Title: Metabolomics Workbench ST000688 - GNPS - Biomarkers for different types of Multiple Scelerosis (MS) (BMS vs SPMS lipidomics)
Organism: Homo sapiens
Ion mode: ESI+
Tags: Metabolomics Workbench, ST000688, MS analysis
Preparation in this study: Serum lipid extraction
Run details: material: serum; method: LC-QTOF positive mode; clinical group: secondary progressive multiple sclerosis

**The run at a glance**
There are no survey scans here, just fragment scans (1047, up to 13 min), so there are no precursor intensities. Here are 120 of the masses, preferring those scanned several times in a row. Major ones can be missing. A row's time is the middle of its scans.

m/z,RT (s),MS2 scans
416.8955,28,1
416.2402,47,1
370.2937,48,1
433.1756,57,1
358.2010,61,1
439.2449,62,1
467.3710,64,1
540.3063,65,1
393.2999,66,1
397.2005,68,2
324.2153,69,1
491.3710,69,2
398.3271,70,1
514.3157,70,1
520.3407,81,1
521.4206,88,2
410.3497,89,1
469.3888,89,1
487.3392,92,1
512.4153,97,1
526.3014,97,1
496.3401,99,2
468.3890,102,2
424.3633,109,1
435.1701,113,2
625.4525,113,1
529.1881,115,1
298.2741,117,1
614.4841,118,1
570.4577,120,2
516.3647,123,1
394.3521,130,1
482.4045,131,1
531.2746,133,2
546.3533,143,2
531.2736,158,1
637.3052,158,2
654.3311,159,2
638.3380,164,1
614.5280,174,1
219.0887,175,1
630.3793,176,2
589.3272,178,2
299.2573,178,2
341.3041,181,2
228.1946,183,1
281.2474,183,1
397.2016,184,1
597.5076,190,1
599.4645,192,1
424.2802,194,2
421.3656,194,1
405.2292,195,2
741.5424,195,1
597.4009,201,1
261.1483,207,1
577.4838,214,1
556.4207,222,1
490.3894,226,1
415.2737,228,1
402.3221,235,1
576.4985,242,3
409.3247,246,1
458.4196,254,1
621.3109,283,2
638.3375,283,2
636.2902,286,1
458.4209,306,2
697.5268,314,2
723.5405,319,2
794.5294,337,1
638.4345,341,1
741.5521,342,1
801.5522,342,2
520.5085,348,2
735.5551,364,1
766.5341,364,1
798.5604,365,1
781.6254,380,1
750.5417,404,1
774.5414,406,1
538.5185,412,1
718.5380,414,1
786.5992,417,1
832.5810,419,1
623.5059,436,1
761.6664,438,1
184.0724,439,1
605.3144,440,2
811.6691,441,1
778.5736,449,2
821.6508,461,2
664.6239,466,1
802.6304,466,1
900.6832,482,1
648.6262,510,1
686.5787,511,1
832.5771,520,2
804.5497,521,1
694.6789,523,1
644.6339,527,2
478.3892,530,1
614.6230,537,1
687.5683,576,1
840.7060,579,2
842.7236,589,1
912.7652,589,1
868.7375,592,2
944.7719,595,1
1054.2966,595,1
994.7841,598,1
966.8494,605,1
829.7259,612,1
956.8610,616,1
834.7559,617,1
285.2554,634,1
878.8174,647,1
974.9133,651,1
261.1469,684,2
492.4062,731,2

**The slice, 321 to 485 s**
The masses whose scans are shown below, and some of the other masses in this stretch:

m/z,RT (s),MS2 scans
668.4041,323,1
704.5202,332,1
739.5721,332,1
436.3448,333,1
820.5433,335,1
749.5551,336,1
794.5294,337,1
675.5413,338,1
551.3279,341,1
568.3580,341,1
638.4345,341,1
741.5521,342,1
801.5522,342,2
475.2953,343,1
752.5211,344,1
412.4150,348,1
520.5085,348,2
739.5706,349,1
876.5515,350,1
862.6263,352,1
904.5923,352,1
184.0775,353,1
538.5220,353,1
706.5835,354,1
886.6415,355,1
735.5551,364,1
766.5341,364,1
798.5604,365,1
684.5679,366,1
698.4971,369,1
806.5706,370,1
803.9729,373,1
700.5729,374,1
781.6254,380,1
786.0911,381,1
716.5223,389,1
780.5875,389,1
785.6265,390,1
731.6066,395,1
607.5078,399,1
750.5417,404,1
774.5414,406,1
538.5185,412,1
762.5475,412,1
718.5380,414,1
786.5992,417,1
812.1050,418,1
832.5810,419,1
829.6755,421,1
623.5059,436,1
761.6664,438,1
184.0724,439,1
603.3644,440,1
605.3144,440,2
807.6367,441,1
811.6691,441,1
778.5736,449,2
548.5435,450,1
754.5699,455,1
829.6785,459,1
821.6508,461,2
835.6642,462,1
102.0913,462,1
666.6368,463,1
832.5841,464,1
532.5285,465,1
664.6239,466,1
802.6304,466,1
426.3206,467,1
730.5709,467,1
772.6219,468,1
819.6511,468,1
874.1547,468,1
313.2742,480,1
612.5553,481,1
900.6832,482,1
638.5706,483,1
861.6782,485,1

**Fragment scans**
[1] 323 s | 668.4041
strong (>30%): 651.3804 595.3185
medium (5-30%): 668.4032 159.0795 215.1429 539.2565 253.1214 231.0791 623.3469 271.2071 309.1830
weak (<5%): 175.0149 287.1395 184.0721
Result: Tentative formulas, best first: C41H54N3O5+, score 0.16. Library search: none.

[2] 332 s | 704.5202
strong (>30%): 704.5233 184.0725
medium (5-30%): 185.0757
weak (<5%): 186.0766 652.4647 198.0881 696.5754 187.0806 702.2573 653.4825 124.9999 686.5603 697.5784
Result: Lipid: PC 30:1 (C38H74NO8P, [M+H]+). Only the total of carbons and double bonds is known.
Annotated peaks:
m/z 704.5233 C38H75NO8P+ (precursor)
m/z 184.0725 C5H15NO4P+

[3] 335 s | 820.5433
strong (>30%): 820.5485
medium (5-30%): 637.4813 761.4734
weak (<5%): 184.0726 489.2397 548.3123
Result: C44H80NNaO9P+; most likely C44H80NO9P as [M+Na]+. No structure assigned.
Annotated peaks:
m/z 820.5485 C44H80NNaO9P+ (precursor)
m/z 761.4734 C41H71NaO9P+ (loss of C3H9N)
m/z 548.3123 C28H48NNaO6P+
m/z 489.2397 C25H39NaO6P+

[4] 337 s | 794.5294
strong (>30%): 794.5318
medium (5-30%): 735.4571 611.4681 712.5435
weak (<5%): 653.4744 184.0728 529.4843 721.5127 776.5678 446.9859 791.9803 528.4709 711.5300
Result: C42H78NNaO9P+; most likely C42H78NO9P as [M+Na]+. No structure assigned. Likely class: Glycerophospholipids.
Annotated peaks:
m/z 794.5318 C42H78NNaO9P+ (precursor)
m/z 735.4571 C39H69NaO9P+ (loss of C3H9N)

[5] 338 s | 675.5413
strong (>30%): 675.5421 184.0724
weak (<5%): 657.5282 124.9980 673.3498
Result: C37H76N2O6P+; most likely C37H75N2O6P as [M+H]+. No structure assigned.
Annotated peaks:
m/z 675.5421 C37H76N2O6P+ (precursor)
m/z 184.0724 C5H15NO4P+

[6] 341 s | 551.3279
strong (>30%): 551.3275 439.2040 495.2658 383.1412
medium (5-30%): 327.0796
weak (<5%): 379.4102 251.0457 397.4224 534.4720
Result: Tentatively bis(2,4-ditert-butylphenyl) phenyl phosphate, CC(C)(C)c1ccc(OP(=O)(Oc2ccccc2)Oc2ccc(C(C)(C)C)cc2C(C)(C)C)c(C(C)(C)C)c1 (C34H47O4P, [M+H]+). Likely class: Organic phosphoric acids and derivatives.
Structure candidates for C34H47O4P [M+H]+, most likely first:
bis(2,4-ditert-butylphenyl) phenyl phosphate, CC(C)(C)c1ccc(OP(=O)(Oc2ccccc2)Oc2ccc(C(C)(C)C)cc2C(C)(C)C)c(C(C)(C)C)c1: 0.55
not listed: 0.45
Annotated peaks:
m/z 551.3275 C34H48O4P+ (precursor)
m/z 495.2658 C30H40O4P+ (loss of C4H8)
m/z 439.2040 C26H32O4P+
m/z 383.1412 C22H24O4P+
m/z 327.0796 C18H16O4P+

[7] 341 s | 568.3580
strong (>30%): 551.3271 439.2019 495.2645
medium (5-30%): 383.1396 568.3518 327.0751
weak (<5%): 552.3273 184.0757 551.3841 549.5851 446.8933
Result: Elutes with scan 6, and together they fit one molecule, C34H47O4P, as [M+H]+ there and [M+NH4]+ here. The ion is then C34H51NO4P+.
Structure candidates for C34H47O4P [M+NH4]+, most likely first:
bis(2,4-ditert-butylphenyl) phenyl phosphate, CC(C)(C)c1ccc(OP(=O)(Oc2ccccc2)Oc2ccc(C(C)(C)C)cc2C(C)(C)C)c(C(C)(C)C)c1: 0.22
CC(C)(C)c1ccc(OP(=O)(Oc2ccc(C(C)(C)C)cc2)Oc2ccc(C(C)(C)C)cc2C(C)(C)C)cc1 (in silico): 0.12
not listed: 0.66
Annotated peaks:
m/z 568.3518 C34H51NO4P+ (precursor)
m/z 551.3271 C34H48O4P+ (loss of NH3)
m/z 495.2645 C30H40O4P+ (loss of C4H11N)
m/z 439.2019 C26H32O4P+
m/z 383.1396 C22H24O4P+
m/z 327.0751 C18H16O4P+

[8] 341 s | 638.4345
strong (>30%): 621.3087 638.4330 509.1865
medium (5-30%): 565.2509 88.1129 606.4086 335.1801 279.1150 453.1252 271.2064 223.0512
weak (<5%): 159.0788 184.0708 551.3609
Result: Losses from the precursor: CH4O to 606.4086. Small ions: 88.1129 C5H14N+. No confident formula. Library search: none.

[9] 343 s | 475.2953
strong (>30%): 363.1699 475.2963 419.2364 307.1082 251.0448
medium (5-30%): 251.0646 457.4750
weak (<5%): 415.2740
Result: C28H44O4P+; most likely C28H43O4P as [M+H]+. No structure assigned. Likely class: Organic phosphoric acids and derivatives.
Structure candidates for C28H43O4P [M+H]+, most likely first:
bis(2,4-ditert-butylphenyl) hydrogen phosphate, CC(C)(C)c1ccc(OP(=O)(O)Oc2ccc(C(C)(C)C)cc2C(C)(C)C)c(C(C)(C)C)c1: 0.36
not listed: 0.64
Annotated peaks:
m/z 475.2963 C28H44O4P+ (precursor)
m/z 419.2364 C24H36O4P+ (loss of C4H8)
m/z 363.1699 C20H28O4P+
m/z 307.1082 C16H20O4P+
m/z 251.0448 C12H12O4P+

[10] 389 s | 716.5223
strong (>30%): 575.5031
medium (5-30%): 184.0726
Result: Ion formula C39H75NO8P+; adduct and structure open. Likely class: Glycerophospholipids.
Annotated peaks:
m/z 575.5031 C37H67O4+
m/z 184.0726 C5H15NO4P+

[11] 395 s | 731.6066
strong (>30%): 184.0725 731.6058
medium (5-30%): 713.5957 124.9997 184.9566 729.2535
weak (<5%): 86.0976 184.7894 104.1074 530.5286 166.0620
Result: Level 3: SM 36:1;O2 | C41H83N2O6P | [M+H]+.
Annotated peaks:
m/z 731.6058 C41H84N2O6P+ (precursor)
m/z 713.5957 C41H82N2O5P+ (loss of H2O)
m/z 184.0725 C5H15NO4P+
m/z 124.9997 C2H6O4P+

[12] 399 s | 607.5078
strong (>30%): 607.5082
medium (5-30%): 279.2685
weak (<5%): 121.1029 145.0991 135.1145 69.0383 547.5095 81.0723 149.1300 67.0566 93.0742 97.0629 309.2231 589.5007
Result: No confident formula. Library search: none.

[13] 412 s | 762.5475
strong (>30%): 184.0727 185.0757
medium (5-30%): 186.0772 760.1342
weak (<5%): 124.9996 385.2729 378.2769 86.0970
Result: ether phosphatidylcholine; PC O-36:7; C44H76NO7P; [M+H]+.
Annotated peaks:
m/z 184.0727 C5H15NO4P+

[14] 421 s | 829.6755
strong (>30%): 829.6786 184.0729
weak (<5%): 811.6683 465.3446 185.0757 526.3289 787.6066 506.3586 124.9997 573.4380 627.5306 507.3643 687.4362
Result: C47H94N2O7P+; most likely C47H93N2O7P as [M+H]+. No structure assigned.
Annotated peaks:
m/z 829.6786 C47H94N2O7P+ (precursor)
m/z 811.6683 C47H92N2O6P+ (loss of H2O)
m/z 465.3446 C23H50N2O5P+
m/z 184.0729 C5H15NO4P+

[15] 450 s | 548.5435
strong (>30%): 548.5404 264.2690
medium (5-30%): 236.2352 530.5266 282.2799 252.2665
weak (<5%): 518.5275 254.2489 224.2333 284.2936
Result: Probably Cer 36:1;O2, C36H71NO3, as [M+H-H2O]+.
Annotated peaks:
m/z 548.5404 C36H70NO2+ (precursor)
m/z 530.5266 C36H68NO+ (loss of H2O)
m/z 518.5275 C35H68NO+ (loss of CH2O)
m/z 282.2799 C18H36NO+
m/z 264.2690 C18H34N+
m/z 254.2489 C16H32NO+
m/z 252.2665 C17H34N+
m/z 236.2352 C16H30N+

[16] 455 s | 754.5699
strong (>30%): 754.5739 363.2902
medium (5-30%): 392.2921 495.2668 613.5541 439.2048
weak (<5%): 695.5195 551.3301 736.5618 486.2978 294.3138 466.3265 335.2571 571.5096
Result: A weak lead: PE O-38:4, C43H80NO7P, [M+H]+.
Annotated peaks:
m/z 754.5739 C43H81NO7P+ (precursor)
m/z 736.5618 C43H79NO6P+ (loss of H2O)
m/z 613.5541 C41H73O3+
m/z 486.2978 C25H45NO6P+
m/z 466.3265 C23H49NO6P+
m/z 363.2902 C23H39O3+
m/z 294.3138 C20H40N+

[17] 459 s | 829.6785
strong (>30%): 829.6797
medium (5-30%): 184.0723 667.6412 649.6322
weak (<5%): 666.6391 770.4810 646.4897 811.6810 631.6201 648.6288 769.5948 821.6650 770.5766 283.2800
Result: A weak lead: SM 42:2;O3, C47H93N2O7P, [M+H]+.
Annotated peaks:
m/z 829.6797 C47H94N2O7P+ (precursor)
m/z 667.6412 C46H83O2+
m/z 666.6391 C42H84NO4+
m/z 649.6322 C46H81O+
m/z 648.6288 C42H82NO3+
m/z 631.6201 C46H79+
m/z 184.0723 C5H15NO4P+

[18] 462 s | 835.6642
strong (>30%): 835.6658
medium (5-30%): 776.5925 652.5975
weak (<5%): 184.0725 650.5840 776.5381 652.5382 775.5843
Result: Lipid SM 42:2;O2 (C47H93N2O6P, [M+Na]+); chains and positions are not fixed.
Annotated peaks:
m/z 835.6658 C47H93N2NaO6P+ (precursor)
m/z 776.5925 C44H84NNaO6P+ (loss of C3H9N)

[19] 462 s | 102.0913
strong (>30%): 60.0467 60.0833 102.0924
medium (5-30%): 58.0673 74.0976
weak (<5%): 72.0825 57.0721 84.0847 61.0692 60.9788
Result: Best ion formula, uncertain: C5H12NO+.

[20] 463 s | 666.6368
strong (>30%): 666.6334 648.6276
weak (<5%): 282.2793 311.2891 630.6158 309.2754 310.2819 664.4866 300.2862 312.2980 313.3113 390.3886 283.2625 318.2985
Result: C42H84NO4+; most likely C42H83NO4 as [M+H]+. No structure assigned.
Annotated peaks:
m/z 666.6334 C42H84NO4+ (precursor)
m/z 648.6276 C42H82NO3+ (loss of H2O)
m/z 630.6158 C42H80NO2+ (loss of 2 H2O)
m/z 318.2985 C18H40NO3+
m/z 313.3113 C20H41O2+
m/z 283.2625 C18H35O2+
m/z 282.2793 C18H36NO+

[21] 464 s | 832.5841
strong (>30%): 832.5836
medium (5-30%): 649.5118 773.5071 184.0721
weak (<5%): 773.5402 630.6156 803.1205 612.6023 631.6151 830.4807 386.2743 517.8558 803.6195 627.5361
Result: Probably PC 40:7, C48H82NO8P, as [M+H]+.
Annotated peaks:
m/z 832.5836 C48H83NO8P+ (precursor)
m/z 773.5402 C45H76NO7P+•
m/z 773.5071 C45H74O8P+ (loss of C3H9N)
m/z 631.6151 C46H79+
m/z 630.6156 C42H80NO2+
m/z 627.5361 C41H71O4+
m/z 184.0721 C5H15NO4P+

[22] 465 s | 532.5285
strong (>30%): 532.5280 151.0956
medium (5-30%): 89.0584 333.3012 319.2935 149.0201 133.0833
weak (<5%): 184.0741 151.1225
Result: C32H70NO4+; most likely C32H66O4 as [M+NH4]+. No structure assigned.
Structure candidates for C32H66O4 [M+NH4]+, most likely first:
2-[2-(2-hexacosoxyethoxy)ethoxy]ethanol, CCCCCCCCCCCCCCCCCCCCCCCCCCOCCOCCOCCO: 0.37
1-[2-[2-(2-tridecoxyethoxy)ethoxy]ethoxy]tridecane, CCCCCCCCCCCCCOCCOCCOCCOCCCCCCCCCCCCC: 0.12
not listed: 0.51
Annotated peaks:
m/z 532.5280 C32H70NO4+ (precursor)
m/z 333.3012 C19H41O4+
m/z 151.0956 C6H15O4+

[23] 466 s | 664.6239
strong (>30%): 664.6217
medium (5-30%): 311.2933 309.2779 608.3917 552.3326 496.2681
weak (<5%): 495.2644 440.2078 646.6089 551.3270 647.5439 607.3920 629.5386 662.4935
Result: C42H82NO4+; most likely C42H82NO4 as [M]+. No structure assigned.

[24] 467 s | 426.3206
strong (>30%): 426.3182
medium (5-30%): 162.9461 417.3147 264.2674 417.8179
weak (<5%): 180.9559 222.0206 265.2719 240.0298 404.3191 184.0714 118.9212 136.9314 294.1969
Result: Losses from the precursor: C6H10O5 to 264.2674. No confident formula. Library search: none.

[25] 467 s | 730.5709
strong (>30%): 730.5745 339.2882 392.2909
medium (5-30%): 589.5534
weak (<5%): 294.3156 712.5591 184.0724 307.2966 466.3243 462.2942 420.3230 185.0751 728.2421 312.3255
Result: A weak lead: PE O-36:2, C41H80NO7P, [M+H]+.
Annotated peaks:
m/z 730.5745 C41H81NO7P+ (precursor)
m/z 712.5591 C41H79NO6P+ (loss of H2O)
m/z 589.5534 C39H73O3+
m/z 392.2909 C20H43NO4P+
m/z 339.2882 C21H39O3+
m/z 294.3156 C20H40N+
m/z 184.0724 C5H15NO4P+

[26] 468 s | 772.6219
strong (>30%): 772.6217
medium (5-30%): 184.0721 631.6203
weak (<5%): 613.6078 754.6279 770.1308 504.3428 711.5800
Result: ether phosphatidylcholine; PC O-36:2; C44H86NO7P; [M+H]+.
Annotated peaks:
m/z 772.6217 C44H87NO7P+ (precursor)
m/z 184.0721 C5H15NO4P+

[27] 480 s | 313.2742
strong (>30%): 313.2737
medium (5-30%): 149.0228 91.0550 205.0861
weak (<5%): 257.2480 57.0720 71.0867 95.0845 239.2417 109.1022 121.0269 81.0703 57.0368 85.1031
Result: Ion formula C19H37O3+; adduct and structure open. Possibly formed in the source.

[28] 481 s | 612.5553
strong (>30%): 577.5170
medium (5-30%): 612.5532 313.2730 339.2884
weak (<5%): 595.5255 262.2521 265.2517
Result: C37H74NO5+; most likely C37H70O5 as [M+NH4]+. No structure assigned.
Annotated peaks:
m/z 612.5532 C37H74NO5+ (precursor)
m/z 595.5255 C37H71O5+ (loss of NH3)
m/z 577.5170 C37H69O4+ (loss of H2O + NH3)
m/z 339.2884 C21H39O3+
m/z 313.2730 C19H37O3+

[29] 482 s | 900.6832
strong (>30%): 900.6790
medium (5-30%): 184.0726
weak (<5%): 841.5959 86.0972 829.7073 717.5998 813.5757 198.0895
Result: C54H95NO7P+; most likely C54H94NO7P as [M+H]+. No structure assigned.
Annotated peaks:
m/z 900.6790 C54H95NO7P+ (precursor)
m/z 813.5757 C49H82O7P+ (loss of C5H13N)
m/z 184.0726 C5H15NO4P+
m/z 86.0972 C5H12N+

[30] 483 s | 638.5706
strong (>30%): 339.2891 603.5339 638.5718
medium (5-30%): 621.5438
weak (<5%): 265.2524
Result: C39H76NO5+; most likely C39H72O5 as [M+NH4]+. No structure assigned.
Annotated peaks:
m/z 638.5718 C39H76NO5+ (precursor)
m/z 621.5438 C39H73O5+ (loss of NH3)
m/z 603.5339 C39H71O4+ (loss of H2O + NH3)
m/z 339.2891 C21H39O3+

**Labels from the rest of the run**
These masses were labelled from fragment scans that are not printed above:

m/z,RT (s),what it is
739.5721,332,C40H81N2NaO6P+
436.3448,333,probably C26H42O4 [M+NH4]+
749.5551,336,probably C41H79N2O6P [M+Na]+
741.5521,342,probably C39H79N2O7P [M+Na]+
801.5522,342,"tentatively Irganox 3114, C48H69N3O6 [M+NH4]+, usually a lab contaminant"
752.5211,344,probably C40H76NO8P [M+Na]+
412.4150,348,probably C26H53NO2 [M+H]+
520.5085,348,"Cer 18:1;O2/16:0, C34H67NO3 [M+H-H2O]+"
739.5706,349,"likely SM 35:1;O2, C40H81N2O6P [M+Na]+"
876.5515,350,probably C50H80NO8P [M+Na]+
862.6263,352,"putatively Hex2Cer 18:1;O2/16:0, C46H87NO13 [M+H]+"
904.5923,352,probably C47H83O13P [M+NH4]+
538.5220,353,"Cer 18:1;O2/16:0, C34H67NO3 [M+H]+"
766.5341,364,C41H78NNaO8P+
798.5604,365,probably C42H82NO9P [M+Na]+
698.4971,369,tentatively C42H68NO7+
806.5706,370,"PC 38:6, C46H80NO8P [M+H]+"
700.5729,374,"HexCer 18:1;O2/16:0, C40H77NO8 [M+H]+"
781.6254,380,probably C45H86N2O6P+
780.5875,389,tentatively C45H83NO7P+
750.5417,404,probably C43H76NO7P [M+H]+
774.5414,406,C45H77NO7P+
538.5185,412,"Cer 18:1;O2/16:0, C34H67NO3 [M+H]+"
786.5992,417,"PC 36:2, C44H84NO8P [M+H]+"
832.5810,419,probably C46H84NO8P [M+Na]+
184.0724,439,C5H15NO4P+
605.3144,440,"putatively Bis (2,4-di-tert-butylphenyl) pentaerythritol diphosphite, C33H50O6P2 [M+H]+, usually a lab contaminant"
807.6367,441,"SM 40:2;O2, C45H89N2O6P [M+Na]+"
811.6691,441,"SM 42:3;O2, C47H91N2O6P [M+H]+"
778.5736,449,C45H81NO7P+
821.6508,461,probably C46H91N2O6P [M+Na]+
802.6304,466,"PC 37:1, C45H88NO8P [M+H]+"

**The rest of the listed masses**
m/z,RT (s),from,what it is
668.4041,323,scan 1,no label
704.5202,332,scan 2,"PC 30:1, C38H74NO8P [M+H]+"
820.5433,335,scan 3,probably C44H80NO9P [M+Na]+
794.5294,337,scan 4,probably C42H78NO9P [M+Na]+
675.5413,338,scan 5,probably C37H75N2O6P [M+H]+
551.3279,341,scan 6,"tentatively bis(2,4-ditert-butylphenyl) phenyl phosphate, C34H47O4P [M+H]+, usually a lab contaminant"
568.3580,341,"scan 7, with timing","probably [M+NH4]+ of the molecule that gives 551.3279 (tentatively bis(2,4-ditert-butylphenyl) phenyl phosphate), usually a lab contaminant"
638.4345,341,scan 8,no label
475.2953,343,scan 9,probably C28H43O4P [M+H]+
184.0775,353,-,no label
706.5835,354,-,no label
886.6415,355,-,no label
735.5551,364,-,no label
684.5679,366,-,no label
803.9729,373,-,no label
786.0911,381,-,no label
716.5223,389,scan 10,C39H75NO8P+
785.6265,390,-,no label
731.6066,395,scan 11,"SM 36:1;O2, C41H83N2O6P [M+H]+"
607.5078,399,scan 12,no label
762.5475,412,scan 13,"PC O-36:7, C44H76NO7P [M+H]+"
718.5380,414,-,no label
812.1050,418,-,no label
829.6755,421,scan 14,probably C47H93N2O7P [M+H]+
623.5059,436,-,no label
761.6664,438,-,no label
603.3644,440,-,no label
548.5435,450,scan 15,"likely Cer 36:1;O2, C36H71NO3 [M+H-H2O]+"
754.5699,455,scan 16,"tentatively PE O-38:4, C43H80NO7P [M+H]+"
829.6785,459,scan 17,"tentatively SM 42:2;O3, C47H93N2O7P [M+H]+"
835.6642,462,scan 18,"SM 42:2;O2, C47H93N2O6P [M+Na]+"
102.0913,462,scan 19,tentatively C5H12NO+
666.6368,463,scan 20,probably C42H83NO4 [M+H]+
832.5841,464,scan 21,"likely PC 40:7, C48H82NO8P [M+H]+"
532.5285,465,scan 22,probably C32H66O4 [M+NH4]+
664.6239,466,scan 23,probably C42H82NO4 [M]+
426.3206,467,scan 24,no label
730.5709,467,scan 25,"tentatively PE O-36:2, C41H80NO7P [M+H]+"
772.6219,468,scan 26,"PC O-36:2, C44H86NO7P [M+H]+"
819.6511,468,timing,probably [M+NH4]+ of the molecule that gives 802.6304 (PC 37:1)
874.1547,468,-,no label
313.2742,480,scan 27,probably C19H37O3+
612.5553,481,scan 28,probably C37H70O5 [M+NH4]+
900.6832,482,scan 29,probably C54H94NO7P [M+H]+
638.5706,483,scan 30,probably C39H72O5 [M+NH4]+
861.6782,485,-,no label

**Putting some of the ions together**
- At 341 s, 2 masses probably come from one molecule, tentatively bis(2,4-ditert-butylphenyl) phenyl phosphate (C34H47O4P), usually a lab contaminant: 551.3279 [M+H]+ and 568.3580 [M+NH4]+.
- At 466 s, 2 masses probably come from one molecule, PC 37:1 (C45H88NO8P): 802.6304 [M+H]+ and 819.6511 [M+NH4]+.